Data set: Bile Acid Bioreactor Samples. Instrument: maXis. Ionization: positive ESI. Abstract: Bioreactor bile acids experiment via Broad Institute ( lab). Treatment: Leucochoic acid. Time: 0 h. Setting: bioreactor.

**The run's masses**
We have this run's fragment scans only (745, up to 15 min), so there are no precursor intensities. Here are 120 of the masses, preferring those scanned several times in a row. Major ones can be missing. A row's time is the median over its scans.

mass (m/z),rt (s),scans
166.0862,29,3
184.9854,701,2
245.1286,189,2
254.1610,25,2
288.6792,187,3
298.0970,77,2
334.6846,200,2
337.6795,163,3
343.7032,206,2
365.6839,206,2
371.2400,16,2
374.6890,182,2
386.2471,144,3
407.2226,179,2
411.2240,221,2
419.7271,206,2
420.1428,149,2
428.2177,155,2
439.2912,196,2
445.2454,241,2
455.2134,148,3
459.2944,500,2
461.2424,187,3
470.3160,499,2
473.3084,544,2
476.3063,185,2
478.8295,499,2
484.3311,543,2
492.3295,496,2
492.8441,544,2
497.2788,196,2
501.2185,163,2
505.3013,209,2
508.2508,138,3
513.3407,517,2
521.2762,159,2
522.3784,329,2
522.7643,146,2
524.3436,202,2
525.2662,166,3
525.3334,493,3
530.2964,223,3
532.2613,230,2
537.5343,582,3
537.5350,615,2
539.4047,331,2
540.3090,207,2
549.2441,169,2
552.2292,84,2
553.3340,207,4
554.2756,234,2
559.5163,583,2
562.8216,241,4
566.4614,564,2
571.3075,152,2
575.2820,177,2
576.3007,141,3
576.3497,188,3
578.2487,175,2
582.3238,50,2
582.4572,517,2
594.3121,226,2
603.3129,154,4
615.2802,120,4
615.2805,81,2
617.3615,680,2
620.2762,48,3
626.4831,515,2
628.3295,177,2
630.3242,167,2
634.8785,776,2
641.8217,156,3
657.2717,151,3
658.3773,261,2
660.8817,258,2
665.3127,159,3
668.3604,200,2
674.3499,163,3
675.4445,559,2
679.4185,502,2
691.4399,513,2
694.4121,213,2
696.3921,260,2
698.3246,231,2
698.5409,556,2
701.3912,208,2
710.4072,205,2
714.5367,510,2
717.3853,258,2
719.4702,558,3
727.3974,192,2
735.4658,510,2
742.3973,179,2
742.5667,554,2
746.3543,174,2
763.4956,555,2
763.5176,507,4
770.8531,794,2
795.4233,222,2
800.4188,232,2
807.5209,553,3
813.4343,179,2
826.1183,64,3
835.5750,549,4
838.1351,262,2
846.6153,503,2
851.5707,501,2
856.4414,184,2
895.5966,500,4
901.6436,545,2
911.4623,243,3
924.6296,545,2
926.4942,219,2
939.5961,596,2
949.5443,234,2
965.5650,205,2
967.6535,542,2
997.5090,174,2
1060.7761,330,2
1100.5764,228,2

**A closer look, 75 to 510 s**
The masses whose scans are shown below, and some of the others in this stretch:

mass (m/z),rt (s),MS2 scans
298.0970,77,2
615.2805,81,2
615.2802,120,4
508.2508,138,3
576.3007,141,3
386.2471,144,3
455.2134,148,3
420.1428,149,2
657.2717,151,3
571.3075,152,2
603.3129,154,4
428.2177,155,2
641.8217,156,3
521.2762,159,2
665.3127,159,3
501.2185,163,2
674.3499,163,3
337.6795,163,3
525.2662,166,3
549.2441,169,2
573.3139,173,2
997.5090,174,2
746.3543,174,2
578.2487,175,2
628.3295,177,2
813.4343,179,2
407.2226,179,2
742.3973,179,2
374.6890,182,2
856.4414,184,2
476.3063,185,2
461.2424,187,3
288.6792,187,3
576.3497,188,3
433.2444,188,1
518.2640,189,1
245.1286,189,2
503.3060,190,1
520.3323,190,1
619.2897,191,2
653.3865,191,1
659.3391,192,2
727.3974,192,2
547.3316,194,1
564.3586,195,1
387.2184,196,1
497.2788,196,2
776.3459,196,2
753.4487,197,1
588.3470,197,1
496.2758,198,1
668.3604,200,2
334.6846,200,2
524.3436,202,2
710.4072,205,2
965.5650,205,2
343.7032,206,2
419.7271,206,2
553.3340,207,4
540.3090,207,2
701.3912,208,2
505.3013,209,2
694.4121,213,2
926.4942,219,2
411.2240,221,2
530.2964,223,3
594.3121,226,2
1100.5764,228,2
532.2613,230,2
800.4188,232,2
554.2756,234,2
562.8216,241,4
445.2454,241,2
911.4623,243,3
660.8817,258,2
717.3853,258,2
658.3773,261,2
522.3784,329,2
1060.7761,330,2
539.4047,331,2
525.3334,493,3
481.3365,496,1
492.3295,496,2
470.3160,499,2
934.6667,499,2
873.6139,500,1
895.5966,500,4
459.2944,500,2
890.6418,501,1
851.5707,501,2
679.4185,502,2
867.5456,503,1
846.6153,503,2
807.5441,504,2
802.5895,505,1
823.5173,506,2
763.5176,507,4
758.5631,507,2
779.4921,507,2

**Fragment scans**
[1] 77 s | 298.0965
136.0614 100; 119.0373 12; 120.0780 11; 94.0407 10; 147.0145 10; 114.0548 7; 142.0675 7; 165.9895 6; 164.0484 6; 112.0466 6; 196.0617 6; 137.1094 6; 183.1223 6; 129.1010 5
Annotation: [M+H]+ of C11H15N5O3S; probably 5'-methylthioadenosine, CSCC1OC(n2cnc3c(N)ncnc32)C(O)C1O or a near isomer. Likely class: 5'-deoxyribonucleosides.
Peak assignments:
  94.0407 C4H4N3+
  114.0548 C5H8NO2+
  136.0614 C5H6N5+
  142.0675 C7H12NS+
  164.0484 C4H10N3O2S+
  183.1223 C8H15N4O+
  196.0617 C10H6N5+
Possible structures for C11H15N5O3S [M+H]+ (probability):
  5'-methylthioadenosine, CSCC1OC(n2cnc3c(N)ncnc32)C(O)C1O 48%
  something else 52%

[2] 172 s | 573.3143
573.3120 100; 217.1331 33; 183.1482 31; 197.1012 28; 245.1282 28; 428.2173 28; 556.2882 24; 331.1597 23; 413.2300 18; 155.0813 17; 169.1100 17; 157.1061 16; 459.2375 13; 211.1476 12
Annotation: Likely formula C27H40N8O6 ([M+H]+, ion C27H41N8O6+). This scan alone may not settle the call.
Peak assignments:
  155.0813 C7H11N2O2+
  183.1482 C10H19N2O+
  211.1476 C16H19+
  217.1331 C13H17N2O+
  459.2375 C22H31N6O5+
  556.2882 C27H38N7O6+ (loss of NH3)
  573.3120 C27H41N8O6+ (precursor)

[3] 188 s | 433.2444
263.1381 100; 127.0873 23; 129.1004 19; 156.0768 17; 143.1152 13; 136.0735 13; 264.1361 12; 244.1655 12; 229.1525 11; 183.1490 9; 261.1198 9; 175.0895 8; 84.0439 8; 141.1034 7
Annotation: Ion formula probably C22H33N4O5+.
Peak assignments:
  84.0439 C4H6NO+
  127.0873 C6H11N2O+
  129.1004 C6H13N2O+
  141.1034 C7H13N2O+
  156.0768 C6H10N3O2+
  183.1490 C10H19N2O+
  229.1525 C11H21N2O3+
  244.1655 C11H22N3O3+
  261.1198 C9H17N4O5+
  263.1381 C14H19N2O3+
  264.1361 C13H18N3O3+
Possible structures for C22H32N4O5 [M+H]+ (probability):
  CC(N)C(=O)NC(C(=O)N1CCCC1C(=O)NC(Cc1ccccc1)C(=O)O)C(C)C 38%
  something else 62%

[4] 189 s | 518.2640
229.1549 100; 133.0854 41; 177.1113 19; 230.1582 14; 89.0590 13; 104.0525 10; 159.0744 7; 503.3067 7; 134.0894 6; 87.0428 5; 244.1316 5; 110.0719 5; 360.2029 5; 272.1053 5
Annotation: Likely formula C23H37N5O7 ([M+Na]+, ion C23H37N5NaO7+). This scan alone may not settle the call.
Peak assignments:
  89.0590 C4H9O2+
  110.0719 C5H8N3+
  133.0854 C6H13O3+

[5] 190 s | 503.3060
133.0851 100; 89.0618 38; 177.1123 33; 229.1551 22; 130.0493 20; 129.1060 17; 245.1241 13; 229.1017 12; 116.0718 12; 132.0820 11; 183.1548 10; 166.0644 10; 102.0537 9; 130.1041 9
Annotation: [M+H]+ of C22H46O12, probably undecaethylene glycol, OCCOCCOCCOCCOCCOCCOCCOCCOCCOCCOCCO.
Peak assignments:
  133.0851 C6H13O3+ (piece *CCOCCOCCO)
  177.1123 C8H17O4+ (piece *CCOCCOCCOCCO)
  229.1017 C18H13+
Possible structures for C22H46O12 [M+H]+ (probability):
  undecaethylene glycol, OCCOCCOCCOCCOCCOCCOCCOCCOCCOCCOCCO 83%
  something else 17%

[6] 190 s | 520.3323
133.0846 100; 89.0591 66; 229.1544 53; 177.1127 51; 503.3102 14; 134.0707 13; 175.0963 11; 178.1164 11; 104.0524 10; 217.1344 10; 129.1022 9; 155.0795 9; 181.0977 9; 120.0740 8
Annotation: Elutes with scan 5, and the two masses fit one molecule, C22H46O12, as [M+H]+ there and [M+NH4]+ here. [M+NH4]+ of C22H46O12, probably undecaethylene glycol, OCCOCCOCCOCCOCCOCCOCCOCCOCCOCCOCCO.
Peak assignments:
  89.0591 C4H9O2+ (piece *CCOCCO)
  133.0846 C6H13O3+ (piece *CCOCCOCCO)
  175.0963 C8H15O4+
  177.1127 C8H17O4+ (piece *CCOCCOCCOCCO)
  503.3102 C22H47O12+ (loss of NH3)
Possible structures for C22H46O12 [M+NH4]+ (probability):
  undecaethylene glycol, OCCOCCOCCOCCOCCOCCOCCOCCOCCOCCOCCO 83%
  CCOC(O)COCCOCCOCCOCCOCCOCCOCCOCCOCCO 9%
  something else 8%

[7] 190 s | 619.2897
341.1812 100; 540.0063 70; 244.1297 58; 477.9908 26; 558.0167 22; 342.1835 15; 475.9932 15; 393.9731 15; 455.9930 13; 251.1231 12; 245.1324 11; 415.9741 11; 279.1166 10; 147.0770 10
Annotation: Likely formula C29H42N6O7S ([M+H]+, ion C29H43N6O7S+).

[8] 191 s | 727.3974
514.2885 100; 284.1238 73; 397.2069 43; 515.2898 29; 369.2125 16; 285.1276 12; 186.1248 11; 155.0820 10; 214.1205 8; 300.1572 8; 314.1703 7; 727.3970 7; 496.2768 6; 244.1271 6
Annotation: Ion formula probably C32H55N8O11+.
Peak assignments:
  155.0820 C7H11N2O2+
  186.1248 C8H16N3O2+
  727.3970 C32H55N8O11+ (precursor)

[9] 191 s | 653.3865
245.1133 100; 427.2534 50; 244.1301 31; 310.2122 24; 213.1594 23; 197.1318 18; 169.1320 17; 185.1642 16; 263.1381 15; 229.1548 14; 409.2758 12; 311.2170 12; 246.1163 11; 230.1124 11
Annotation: Tentatively CC(C)CC(NC(=O)C(N)C(C)C)C(=O)N1CCCC1C(=O)NC(C(=O)N1CCCC1C(=O)NC(CCC(=O)O)C(=O)O)C(C)C or a related isomer (C31H52N6O9, [M+H]+).
Peak assignments:
  185.1642 C10H21N2O+
  197.1318 C15H17+
  213.1594 C11H21N2O2+
  229.1548 C11H21N2O3+
  230.1124 C9H16N3O4+
  244.1301 C10H18N3O4+
  263.1381 C14H19N2O3+
  310.2122 C16H28N3O3+
Possible structures for C31H52N6O9 [M+H]+ (probability):
  CC(C)CC(NC(=O)C(N)C(C)C)C(=O)N1CCCC1C(=O)NC(C(=O)N1CCCC1C(=O)NC(CCC(=O)O)C(=O)O)C(C)C 33%
  something else 67%

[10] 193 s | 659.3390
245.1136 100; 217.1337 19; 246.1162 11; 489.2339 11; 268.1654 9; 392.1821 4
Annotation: [M+H]+ of C32H46N6O9; probably CC(NC(=O)C(N)C(C)C)C(=O)N1CCCC1C(=O)NC(Cc1ccccc1)C(=O)N1CCCC1C(=O)NC(CCC(=O)O)C(=O)O or a near isomer. Likely class: Carboxylic acids and derivatives.
Peak assignments:
  217.1337 C13H17N2O+
  268.1654 C13H22N3O3+

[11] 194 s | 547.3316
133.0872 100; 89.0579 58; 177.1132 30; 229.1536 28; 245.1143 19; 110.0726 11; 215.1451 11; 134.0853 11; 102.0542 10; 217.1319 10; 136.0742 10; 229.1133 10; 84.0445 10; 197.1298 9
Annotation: [M+H]+ of C24H50O13, probably dodecaethylene glycol, OCCOCCOCCOCCOCCOCCOCCOCCOCCOCCOCCOCCO.
Peak assignments:
  89.0579 C4H9O2+ (piece *CCOCCO)
  133.0872 C6H13O3+ (piece *CCOCCOCCO)
  177.1132 C8H17O4+ (piece *CCOCCOCCOCCO)
  215.1451 C15H19O+
  245.1143 C15H17O3+
Possible structures for C24H50O13 [M+H]+ (probability):
  dodecaethylene glycol, OCCOCCOCCOCCOCCOCCOCCOCCOCCOCCOCCOCCO 82%
  something else 18%

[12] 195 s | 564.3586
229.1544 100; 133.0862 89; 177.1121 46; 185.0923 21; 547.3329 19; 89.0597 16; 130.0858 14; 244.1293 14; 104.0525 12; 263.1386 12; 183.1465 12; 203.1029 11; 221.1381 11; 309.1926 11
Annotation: Appears at about the same time as scan 11, and the two masses fit one molecule, C24H50O13, as [M+H]+ there and [M+NH4]+ here. So this ion is probably C24H54NO13+.
Peak assignments:
  89.0597 C4H9O2+
  133.0862 C6H13O3+
  177.1121 C8H17O4+
  221.1381 C10H21O5+
  309.1926 C14H29O7+
  547.3329 C24H51O13+ (loss of NH3)

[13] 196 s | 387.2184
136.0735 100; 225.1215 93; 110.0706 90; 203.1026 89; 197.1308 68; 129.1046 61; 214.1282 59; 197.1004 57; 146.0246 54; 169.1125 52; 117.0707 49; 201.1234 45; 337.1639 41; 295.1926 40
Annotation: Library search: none. Formula: undetermined.

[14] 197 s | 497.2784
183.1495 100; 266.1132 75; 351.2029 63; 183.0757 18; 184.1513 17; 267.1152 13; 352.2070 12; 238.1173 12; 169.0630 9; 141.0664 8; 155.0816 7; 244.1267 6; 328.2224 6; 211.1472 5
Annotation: Likely formula C23H37N5O7 ([M+H]+, ion C23H38N5O7+). What was isolated is the M+1 isotope of that ion.

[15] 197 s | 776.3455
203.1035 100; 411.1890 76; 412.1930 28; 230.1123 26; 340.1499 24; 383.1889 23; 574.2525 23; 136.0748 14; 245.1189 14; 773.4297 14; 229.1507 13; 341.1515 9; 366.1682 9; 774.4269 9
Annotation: Likely formula C35H49N7O13 ([M+H]+, ion C35H50N7O13+). This scan alone may not settle the call.
Peak assignments:
  136.0748 C8H10NO+

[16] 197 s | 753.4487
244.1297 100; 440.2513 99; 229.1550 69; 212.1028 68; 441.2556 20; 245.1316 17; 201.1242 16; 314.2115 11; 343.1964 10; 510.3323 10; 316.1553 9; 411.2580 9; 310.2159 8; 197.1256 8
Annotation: Likely formula C35H60N8O10 ([M+H]+, ion C35H61N8O10+).
Peak assignments:
  201.1242 C9H17N2O3+
  212.1028 C9H14N3O3+
  229.1550 C11H21N2O3+

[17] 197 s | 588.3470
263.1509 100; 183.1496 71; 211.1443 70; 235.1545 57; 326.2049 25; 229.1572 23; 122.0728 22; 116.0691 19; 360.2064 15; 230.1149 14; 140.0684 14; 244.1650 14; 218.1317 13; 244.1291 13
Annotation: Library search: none. Formula: undetermined. Small ions: 116.0691 C5H10NO2+.

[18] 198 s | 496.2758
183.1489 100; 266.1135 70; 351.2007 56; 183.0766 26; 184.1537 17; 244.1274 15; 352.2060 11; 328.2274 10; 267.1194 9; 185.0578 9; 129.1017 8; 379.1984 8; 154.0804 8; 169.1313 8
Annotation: Likely formula C23H37N5O7 ([M+H]+, ion C23H38N5O7+).
Peak assignments:
  129.1017 C6H13N2O+
  154.0804 C3H12N3O4+
  183.0766 C8H11N2O3+
  183.1489 C10H19N2O+
  266.1135 C12H16N3O4+
  328.2274 C21H30NO2+
  351.2007 C17H27N4O4+
  379.1984 C18H27N4O5+
Possible structures for C23H37N5O7 [M+H]+ (probability):
  CCC(C)C(NC(=O)C1CCCN1C(=O)CNC(=O)C1CCC(=O)N1)C(=O)NC(C(=O)O)C(C)C (in silico) 9%
  CC(C)CC(NC(=O)C1CCCN1C(=O)CNC(=O)C1CCC(=O)N1)C(=O)NC(C(=O)O)C(C)C (in silico) 3%
  something else 88%

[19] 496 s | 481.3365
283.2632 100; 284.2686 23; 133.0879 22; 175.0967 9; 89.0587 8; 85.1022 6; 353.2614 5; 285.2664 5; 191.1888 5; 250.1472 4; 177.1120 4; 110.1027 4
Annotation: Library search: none. Formula: undetermined. Small ions: 89.0587 C4H9O2+, 85.1022 C6H13+.

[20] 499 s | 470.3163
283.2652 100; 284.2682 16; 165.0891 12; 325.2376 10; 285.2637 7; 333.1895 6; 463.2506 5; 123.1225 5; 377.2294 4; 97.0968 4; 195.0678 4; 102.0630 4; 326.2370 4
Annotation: Ion formula probably C22H48NO7S+.
Peak assignments:
  165.0891 C10H13O2+
  195.0678 C7H15O4S+
  283.2652 C18H35O2+
  285.2637 C18H37S+
  325.2376 C19H33O4+
Possible structures for C22H44O7S [M+NH4]+ (probability):
  CCCCCCCCCCCCCCCC(=O)OCCOCCOCCS(=O)(=O)O (in silico) 22%
  something else 78%

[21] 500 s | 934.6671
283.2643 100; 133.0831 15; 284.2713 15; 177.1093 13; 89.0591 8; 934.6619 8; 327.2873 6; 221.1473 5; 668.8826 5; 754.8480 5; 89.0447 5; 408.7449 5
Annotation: Tentatively CCCCCCCCCCCCCCCC(=O)OCCOCCOCCOCCOCCOCCOCCOCCOCCOCCOCCOCCOCCOCCOCCO or a related isomer (C46H92O17, [M+NH4]+).
Peak assignments:
  89.0591 C4H9O2+
  283.2643 C18H35O2+
  327.2873 C20H39O3+
  934.6619 C46H96NO17+ (precursor)

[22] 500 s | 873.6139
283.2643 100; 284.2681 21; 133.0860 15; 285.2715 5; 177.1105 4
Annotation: Tentatively CCCCCCCCCCCCCCCC(=O)OCCOCCOCCOCCOCCOCCOCCOCCOCCOCCOCCOCCOCCOCCO or a related isomer (C44H88O16, [M+H]+).
Peak assignments:
  133.0860 C6H13O3+
  177.1105 C8H17O4+
  283.2643 C18H35O2+

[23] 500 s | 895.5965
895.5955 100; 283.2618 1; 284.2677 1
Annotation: Elutes with scan 22, and the two masses fit one molecule, C44H88O16, as [M+H]+ there and [M+Na]+ here. Tentatively CCCCCCCCCCCCCCCC(=O)OCCOCCOCCOCCOCCOCCOCCOCCOCCOCCOCCOCCOCCOCCO or a related isomer (C44H88O16, [M+Na]+). This scan alone may not settle the call.
Peak assignments:
  283.2618 C18H35O2+
  895.5955 C44H88NaO16+ (precursor)

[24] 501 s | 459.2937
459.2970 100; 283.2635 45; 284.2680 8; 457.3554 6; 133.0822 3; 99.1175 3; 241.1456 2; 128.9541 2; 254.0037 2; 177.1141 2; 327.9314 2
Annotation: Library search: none. Formula: undetermined. Precursor loses C6H8O6 to 283.2635. Small ions: 99.1175 C7H15+.

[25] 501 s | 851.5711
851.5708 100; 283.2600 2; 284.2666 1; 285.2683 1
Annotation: Ion formula probably C42H84NaO15+.
Peak assignments:
  283.2600 C18H35O2+
  851.5708 C42H84NaO15+ (precursor)
Possible structures for C42H84O15 [M+Na]+ (probability):
  CCCCCCCCCCCCCCCC(=O)OCCOCCOCCOCCOCCOCCOCCOCCOCCOCCOCCOCCOCCO 48%
  something else 52%

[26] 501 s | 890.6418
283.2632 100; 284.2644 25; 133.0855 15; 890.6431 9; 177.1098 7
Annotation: Comes out with scan 22, and together they fit one molecule, C44H88O16, as [M+H]+ there and [M+NH4]+ here. [M+NH4]+ of C44H88O16; probably CCCCCCCCCCCCCCCC(=O)OCCOCCOCCOCCOCCOCCOCCOCCOCCOCCOCCOCCOCCOCCO or a near isomer.
Peak assignments:
  133.0855 C6H13O3+
  283.2632 C18H35O2+
  890.6431 C44H92NO16+ (precursor)

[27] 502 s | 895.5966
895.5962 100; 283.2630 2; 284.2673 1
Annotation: Elutes with scan 26, and together they fit one molecule, C44H88O16, as [M+NH4]+ there and [M+Na]+ here. Tentatively CCCCCCCCCCCCCCCC(=O)OCCOCCOCCOCCOCCOCCOCCOCCOCCOCCOCCOCCOCCOCCO or a related isomer (C44H88O16, [M+Na]+). This scan alone may not settle the call.
Peak assignments:
  283.2630 C18H35O2+
  895.5962 C44H88NaO16+ (precursor)

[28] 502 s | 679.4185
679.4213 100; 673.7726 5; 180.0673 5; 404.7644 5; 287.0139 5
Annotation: Ion formula C39H60NaO8+; adduct and structure open. Another ion of the same compound would help confirm this.

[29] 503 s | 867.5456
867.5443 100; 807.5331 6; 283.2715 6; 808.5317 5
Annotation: Ion formula probably C42H84KO15+. Another ion of the same compound would help confirm this.

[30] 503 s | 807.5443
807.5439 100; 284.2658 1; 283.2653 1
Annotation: Ion formula C40H80NaO14+; adduct and structure open. Another ion of the same compound would help confirm this.

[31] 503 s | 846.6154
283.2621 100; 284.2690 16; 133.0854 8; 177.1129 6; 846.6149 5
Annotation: [M+NH4]+ of C42H84O15; probably CCCCCCCCCCCCCCCC(=O)OCCOCCOCCOCCOCCOCCOCCOCCOCCOCCOCCOCCOCCO or a near isomer.
Peak assignments:
  133.0854 C6H13O3+
  177.1129 C8H17O4+
  283.2621 C18H35O2+
  846.6149 C42H88NO15+ (precursor)

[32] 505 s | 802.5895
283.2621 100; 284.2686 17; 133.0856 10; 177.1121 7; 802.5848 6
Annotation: [M+NH4]+ of C40H80O14; probably CCCCCCCCCCCCCCCC(=O)OCCOCCOCCOCCOCCOCCOCCOCCOCCOCCOCCOCCO or a near isomer.
Peak assignments:
  133.0856 C6H13O3+
  177.1121 C8H17O4+
  283.2621 C18H35O2+
  802.5848 C40H84NO14+ (precursor)

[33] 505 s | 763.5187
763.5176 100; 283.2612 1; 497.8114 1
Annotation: Tentatively CCCCCCCCCCCCCCCC(=O)OCCOCCOCCOCCOCCOCCOCCOCCOCCOCCOCCO or a related isomer (C38H76O13, [M+Na]+). This scan alone may not settle the call.
Peak assignments:
  283.2612 C18H35O2+
  763.5176 C38H76NaO13+ (precursor)

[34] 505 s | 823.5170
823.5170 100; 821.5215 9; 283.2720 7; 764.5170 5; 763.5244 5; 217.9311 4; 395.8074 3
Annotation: Elutes with scan 32, and together they fit one molecule, C40H80O14, as [M+NH4]+ there and [M+K]+ here. The ion is then C40H80KO14+.

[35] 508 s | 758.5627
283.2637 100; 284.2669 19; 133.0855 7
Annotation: Comes out with scan 33, and together they fit one molecule, C38H76O13, as [M+Na]+ there and [M+NH4]+ here. [M+NH4]+ of C38H76O13; probably CCCCCCCCCCCCCCCC(=O)OCCOCCOCCOCCOCCOCCOCCOCCOCCOCCOCCO or a near isomer.
Peak assignments:
  133.0855 C6H13O3+
  283.2637 C18H35O2+

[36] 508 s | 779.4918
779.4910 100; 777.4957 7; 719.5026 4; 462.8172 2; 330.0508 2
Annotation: Appears at about the same time as scan 35, and the two masses fit one molecule, C38H76O13, as [M+NH4]+ there and [M+K]+ here. So this ion is probably C38H76KO13+.

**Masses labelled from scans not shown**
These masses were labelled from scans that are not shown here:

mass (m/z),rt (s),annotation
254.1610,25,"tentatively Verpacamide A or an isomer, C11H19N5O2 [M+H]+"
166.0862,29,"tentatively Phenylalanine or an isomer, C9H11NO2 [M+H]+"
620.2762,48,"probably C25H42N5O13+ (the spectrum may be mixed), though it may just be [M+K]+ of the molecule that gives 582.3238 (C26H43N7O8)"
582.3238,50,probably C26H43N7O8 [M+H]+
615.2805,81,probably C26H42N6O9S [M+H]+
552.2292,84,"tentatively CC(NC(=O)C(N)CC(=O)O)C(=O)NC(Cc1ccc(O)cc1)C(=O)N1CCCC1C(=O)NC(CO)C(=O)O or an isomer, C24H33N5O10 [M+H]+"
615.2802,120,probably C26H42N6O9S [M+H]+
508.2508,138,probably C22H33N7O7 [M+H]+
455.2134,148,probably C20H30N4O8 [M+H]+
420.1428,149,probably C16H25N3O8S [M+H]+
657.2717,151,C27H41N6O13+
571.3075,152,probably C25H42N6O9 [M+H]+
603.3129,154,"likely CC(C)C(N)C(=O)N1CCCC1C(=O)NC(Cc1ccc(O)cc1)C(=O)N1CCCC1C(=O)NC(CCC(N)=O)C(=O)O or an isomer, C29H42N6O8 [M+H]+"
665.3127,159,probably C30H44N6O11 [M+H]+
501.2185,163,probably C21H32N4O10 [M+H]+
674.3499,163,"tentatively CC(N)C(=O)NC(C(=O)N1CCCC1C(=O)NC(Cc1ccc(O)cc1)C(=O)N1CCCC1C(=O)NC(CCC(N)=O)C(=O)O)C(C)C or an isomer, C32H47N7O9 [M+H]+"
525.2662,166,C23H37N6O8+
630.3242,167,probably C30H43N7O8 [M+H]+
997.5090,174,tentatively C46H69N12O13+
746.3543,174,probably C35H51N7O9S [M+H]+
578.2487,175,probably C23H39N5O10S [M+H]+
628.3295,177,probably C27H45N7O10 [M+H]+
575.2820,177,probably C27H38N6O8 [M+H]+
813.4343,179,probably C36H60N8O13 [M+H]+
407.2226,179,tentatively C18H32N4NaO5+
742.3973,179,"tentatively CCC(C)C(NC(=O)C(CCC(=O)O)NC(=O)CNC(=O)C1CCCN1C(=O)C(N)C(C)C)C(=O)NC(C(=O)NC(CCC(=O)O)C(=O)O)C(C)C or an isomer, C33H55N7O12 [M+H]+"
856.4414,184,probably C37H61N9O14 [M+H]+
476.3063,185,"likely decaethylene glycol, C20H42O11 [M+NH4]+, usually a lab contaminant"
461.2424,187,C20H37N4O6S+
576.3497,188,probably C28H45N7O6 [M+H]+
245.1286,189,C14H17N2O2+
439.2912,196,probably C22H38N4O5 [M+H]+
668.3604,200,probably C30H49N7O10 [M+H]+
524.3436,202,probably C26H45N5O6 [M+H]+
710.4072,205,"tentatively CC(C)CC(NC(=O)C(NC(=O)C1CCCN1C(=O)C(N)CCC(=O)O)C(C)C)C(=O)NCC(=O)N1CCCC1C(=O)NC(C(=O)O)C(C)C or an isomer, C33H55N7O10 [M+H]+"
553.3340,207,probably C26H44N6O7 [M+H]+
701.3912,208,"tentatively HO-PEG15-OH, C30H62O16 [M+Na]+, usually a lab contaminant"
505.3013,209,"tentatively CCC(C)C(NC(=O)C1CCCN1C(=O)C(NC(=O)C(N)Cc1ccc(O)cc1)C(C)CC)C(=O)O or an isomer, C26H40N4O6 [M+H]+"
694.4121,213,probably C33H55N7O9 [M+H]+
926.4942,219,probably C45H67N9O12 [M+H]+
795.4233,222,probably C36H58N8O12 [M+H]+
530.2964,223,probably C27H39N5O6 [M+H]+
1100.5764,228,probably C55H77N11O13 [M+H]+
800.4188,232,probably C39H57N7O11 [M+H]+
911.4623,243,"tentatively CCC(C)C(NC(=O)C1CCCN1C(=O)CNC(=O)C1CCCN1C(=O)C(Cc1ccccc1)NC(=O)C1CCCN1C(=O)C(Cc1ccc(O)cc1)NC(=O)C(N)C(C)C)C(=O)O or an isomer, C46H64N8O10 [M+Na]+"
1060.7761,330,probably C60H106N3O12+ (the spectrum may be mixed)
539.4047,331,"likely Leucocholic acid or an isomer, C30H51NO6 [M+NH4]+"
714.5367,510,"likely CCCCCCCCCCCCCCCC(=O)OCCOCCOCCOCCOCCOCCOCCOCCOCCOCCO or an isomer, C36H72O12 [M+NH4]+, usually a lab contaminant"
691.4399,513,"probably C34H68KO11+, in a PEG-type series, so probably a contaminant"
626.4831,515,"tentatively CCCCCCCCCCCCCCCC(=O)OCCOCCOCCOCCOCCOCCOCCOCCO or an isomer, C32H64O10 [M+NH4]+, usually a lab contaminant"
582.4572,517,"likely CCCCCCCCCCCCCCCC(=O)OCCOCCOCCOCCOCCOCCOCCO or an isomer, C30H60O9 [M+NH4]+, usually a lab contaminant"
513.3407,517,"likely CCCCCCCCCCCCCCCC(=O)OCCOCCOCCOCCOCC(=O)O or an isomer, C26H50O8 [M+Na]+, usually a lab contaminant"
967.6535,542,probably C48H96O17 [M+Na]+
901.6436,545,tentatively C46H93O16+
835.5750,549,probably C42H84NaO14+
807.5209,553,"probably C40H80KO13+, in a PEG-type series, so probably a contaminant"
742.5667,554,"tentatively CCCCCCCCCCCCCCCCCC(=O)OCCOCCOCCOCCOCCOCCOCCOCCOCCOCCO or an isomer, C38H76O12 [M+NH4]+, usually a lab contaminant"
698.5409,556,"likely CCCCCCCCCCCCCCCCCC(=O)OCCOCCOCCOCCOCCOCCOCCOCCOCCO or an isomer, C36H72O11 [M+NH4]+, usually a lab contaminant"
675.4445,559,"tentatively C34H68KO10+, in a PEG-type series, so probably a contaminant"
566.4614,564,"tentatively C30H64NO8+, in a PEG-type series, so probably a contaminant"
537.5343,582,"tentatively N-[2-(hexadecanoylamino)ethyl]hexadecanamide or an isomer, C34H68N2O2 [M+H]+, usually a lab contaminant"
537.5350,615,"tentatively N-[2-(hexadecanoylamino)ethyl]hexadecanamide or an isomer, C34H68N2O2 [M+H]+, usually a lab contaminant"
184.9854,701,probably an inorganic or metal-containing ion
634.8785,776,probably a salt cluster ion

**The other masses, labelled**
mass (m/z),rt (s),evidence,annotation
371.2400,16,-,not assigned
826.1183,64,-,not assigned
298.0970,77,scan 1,"likely 5'-methylthioadenosine or an isomer, C11H15N5O3S [M+H]+"
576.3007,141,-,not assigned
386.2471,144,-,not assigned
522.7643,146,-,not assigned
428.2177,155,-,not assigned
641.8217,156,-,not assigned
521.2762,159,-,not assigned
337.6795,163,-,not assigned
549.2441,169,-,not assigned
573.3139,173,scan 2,probably C27H40N8O6 [M+H]+
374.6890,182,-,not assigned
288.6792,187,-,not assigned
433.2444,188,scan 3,tentatively C22H33N4O5+
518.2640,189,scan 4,probably C23H37N5O7 [M+Na]+
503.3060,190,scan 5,"likely undecaethylene glycol, C22H46O12 [M+H]+, usually a lab contaminant"
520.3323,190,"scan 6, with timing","probably [M+NH4]+ of the molecule that gives 503.3060 (likely undecaethylene glycol), usually a lab contaminant"
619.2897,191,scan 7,probably C29H42N6O7S [M+H]+
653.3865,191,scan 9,"tentatively CC(C)CC(NC(=O)C(N)C(C)C)C(=O)N1CCCC1C(=O)NC(C(=O)N1CCCC1C(=O)NC(CCC(=O)O)C(=O)O)C(C)C or an isomer, C31H52N6O9 [M+H]+"
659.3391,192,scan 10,"likely CC(NC(=O)C(N)C(C)C)C(=O)N1CCCC1C(=O)NC(Cc1ccccc1)C(=O)N1CCCC1C(=O)NC(CCC(=O)O)C(=O)O or an isomer, C32H46N6O9 [M+H]+"
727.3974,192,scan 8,tentatively C32H55N8O11+
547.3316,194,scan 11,"likely dodecaethylene glycol, C24H50O13 [M+H]+, usually a lab contaminant"
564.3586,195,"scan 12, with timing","probably [M+NH4]+ of the molecule that gives 547.3316 (likely dodecaethylene glycol), usually a lab contaminant"
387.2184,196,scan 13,not assigned
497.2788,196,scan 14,perhaps an isotope peak of C23H38N5O7+
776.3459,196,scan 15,probably C35H49N7O13 [M+H]+
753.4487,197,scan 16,probably C35H60N8O10 [M+H]+
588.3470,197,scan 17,not assigned
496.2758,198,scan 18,probably C23H37N5O7 [M+H]+
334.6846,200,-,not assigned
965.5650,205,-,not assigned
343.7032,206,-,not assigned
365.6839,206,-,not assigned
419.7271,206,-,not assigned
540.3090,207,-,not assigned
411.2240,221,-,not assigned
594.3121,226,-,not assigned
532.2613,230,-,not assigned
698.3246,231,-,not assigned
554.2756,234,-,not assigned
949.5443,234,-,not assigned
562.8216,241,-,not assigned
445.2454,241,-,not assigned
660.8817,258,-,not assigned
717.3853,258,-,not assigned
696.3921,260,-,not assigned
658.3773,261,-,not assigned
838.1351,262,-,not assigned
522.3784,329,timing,probably [M+H]+ of the molecule that gives 539.4047 (likely Leucocholic acid or an isomer)
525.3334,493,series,"likely an ethoxylated polymer, in a series with steps of C2H4O"
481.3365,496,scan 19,not assigned
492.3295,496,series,"likely an ethoxylated polymer, in a series with steps of C2H4O"
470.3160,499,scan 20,"tentatively C22H48NO7S+, in a PEG-type series, so probably a contaminant"
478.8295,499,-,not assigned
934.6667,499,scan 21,"tentatively CCCCCCCCCCCCCCCC(=O)OCCOCCOCCOCCOCCOCCOCCOCCOCCOCCOCCOCCOCCOCCOCCO or an isomer, C46H92O17 [M+NH4]+, usually a lab contaminant"
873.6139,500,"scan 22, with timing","probably [M+H]+ of the molecule that gives 890.6418 (C44H88O16), usually a lab contaminant"
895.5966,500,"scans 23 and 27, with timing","probably [M+Na]+ of the molecule that gives 890.6418 (C44H88O16), usually a lab contaminant"
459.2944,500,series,"likely an ethoxylated polymer, in a series with steps of C2H4O"
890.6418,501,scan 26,"likely CCCCCCCCCCCCCCCC(=O)OCCOCCOCCOCCOCCOCCOCCOCCOCCOCCOCCOCCOCCOCCO or an isomer, C44H88O16 [M+NH4]+, usually a lab contaminant"
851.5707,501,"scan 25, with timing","probably [M+Na]+ of the molecule that gives 846.6153 (C42H84O15), usually a lab contaminant"
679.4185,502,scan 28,probably C39H60NaO8+
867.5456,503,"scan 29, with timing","probably [M+K]+ of the molecule that gives 846.6153 (C42H84O15), usually a lab contaminant"
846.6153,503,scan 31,"likely CCCCCCCCCCCCCCCC(=O)OCCOCCOCCOCCOCCOCCOCCOCCOCCOCCOCCOCCOCCO or an isomer, C42H84O15 [M+NH4]+, usually a lab contaminant"
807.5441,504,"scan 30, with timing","probably [M+Na]+ of the molecule that gives 802.5895 (C40H80O14), usually a lab contaminant"
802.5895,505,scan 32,"likely CCCCCCCCCCCCCCCC(=O)OCCOCCOCCOCCOCCOCCOCCOCCOCCOCCOCCOCCO or an isomer, C40H80O14 [M+NH4]+, usually a lab contaminant"
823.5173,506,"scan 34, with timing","probably [M+K]+ of the molecule that gives 802.5895 (C40H80O14), usually a lab contaminant"
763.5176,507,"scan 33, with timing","probably [M+Na]+ of the molecule that gives 758.5631 (C38H76O13), usually a lab contaminant"
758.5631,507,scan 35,"likely CCCCCCCCCCCCCCCC(=O)OCCOCCOCCOCCOCCOCCOCCOCCOCCOCCOCCO or an isomer, C38H76O13 [M+NH4]+, usually a lab contaminant"
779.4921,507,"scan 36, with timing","probably [M+K]+ of the molecule that gives 758.5631 (C38H76O13), usually a lab contaminant"
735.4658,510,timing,"probably [M+K]+ of the molecule that gives 714.5367 (C36H72O12), usually a lab contaminant"
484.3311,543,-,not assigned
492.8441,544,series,"likely an ethoxylated polymer, in a series with steps of C2H4O"
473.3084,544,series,"likely an ethoxylated polymer, in a series with steps of C2H4O"
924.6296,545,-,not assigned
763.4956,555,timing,"probably [M+K]+ of the molecule that gives 742.5667 (C38H76O12), usually a lab contaminant"
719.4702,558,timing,"probably [M+K]+ of the molecule that gives 698.5409 (C36H72O11), usually a lab contaminant"
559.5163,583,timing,"probably [M+Na]+ of the molecule that gives 537.5343 (tentatively N-[2-(hexadecanoylamino)ethyl]hexadecanamide or an isomer), usually a lab contaminant"
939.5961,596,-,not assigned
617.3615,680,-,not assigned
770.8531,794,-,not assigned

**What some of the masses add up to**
- At 190 s, 2 masses probably come from one molecule, likely undecaethylene glycol (C22H46O12), usually a lab contaminant: 503.3060 [M+H]+ and 520.3323 [M+NH4]+.
- At 194 s, 2 masses probably come from one molecule, likely dodecaethylene glycol (C24H50O13), usually a lab contaminant: 547.3316 [M+H]+ and 564.3586 [M+NH4]+.
- At 331 s, 2 masses probably come from one molecule, likely Leucocholic acid or an isomer (C30H51NO6): 539.4047 [M+NH4]+ and 522.3784 [M+H]+.
- At 501 s, 3 masses probably come from one molecule, likely CCCCCCCCCCCCCCCC(=O)OCCOCCOCCOCCOCCOCCOCCOCCOCCOCCOCCOCCOCCOCCO or an isomer (C44H88O16), usually a lab contaminant: 890.6418 [M+NH4]+, 873.6139 [M+H]+ and 895.5966 [M+Na]+.
- At 503 s, 3 masses probably come from one molecule, likely CCCCCCCCCCCCCCCC(=O)OCCOCCOCCOCCOCCOCCOCCOCCOCCOCCOCCOCCOCCO or an isomer (C42H84O15), usually a lab contaminant: 846.6153 [M+NH4]+, 851.5707 [M+Na]+ and 867.5456 [M+K]+.
- At 505 s, 3 masses probably come from one molecule, likely CCCCCCCCCCCCCCCC(=O)OCCOCCOCCOCCOCCOCCOCCOCCOCCOCCOCCOCCO or an isomer (C40H80O14), usually a lab contaminant: 802.5895 [M+NH4]+, 807.5441 [M+Na]+ and 823.5173 [M+K]+.
- At 507 s, 3 masses probably come from one molecule, likely CCCCCCCCCCCCCCCC(=O)OCCOCCOCCOCCOCCOCCOCCOCCOCCOCCOCCO or an isomer (C38H76O13), usually a lab contaminant: 758.5631 [M+NH4]+, 763.5176 [M+Na]+ and 779.4921 [M+K]+.
- At 510 s, 2 masses probably come from one molecule, likely CCCCCCCCCCCCCCCC(=O)OCCOCCOCCOCCOCCOCCOCCOCCOCCOCCO or an isomer (C36H72O12), usually a lab contaminant: 714.5367 [M+NH4]+ and 735.4658 [M+K]+.
- At 554 s, 2 masses probably come from one molecule, tentatively CCCCCCCCCCCCCCCCCC(=O)OCCOCCOCCOCCOCCOCCOCCOCCOCCOCCO or an isomer (C38H76O12), usually a lab contaminant: 742.5667 [M+NH4]+ and 763.4956 [M+K]+.
- At 556 s, 2 masses probably come from one molecule, likely CCCCCCCCCCCCCCCCCC(=O)OCCOCCOCCOCCOCCOCCOCCOCCOCCO or an isomer (C36H72O11), usually a lab contaminant: 698.5409 [M+NH4]+ and 719.4702 [M+K]+.
- At 582 s, 2 masses probably come from one molecule, tentatively N-[2-(hexadecanoylamino)ethyl]hexadecanamide or an isomer (C34H68N2O2), usually a lab contaminant: 537.5343 [M+H]+ and 559.5163 [M+Na]+.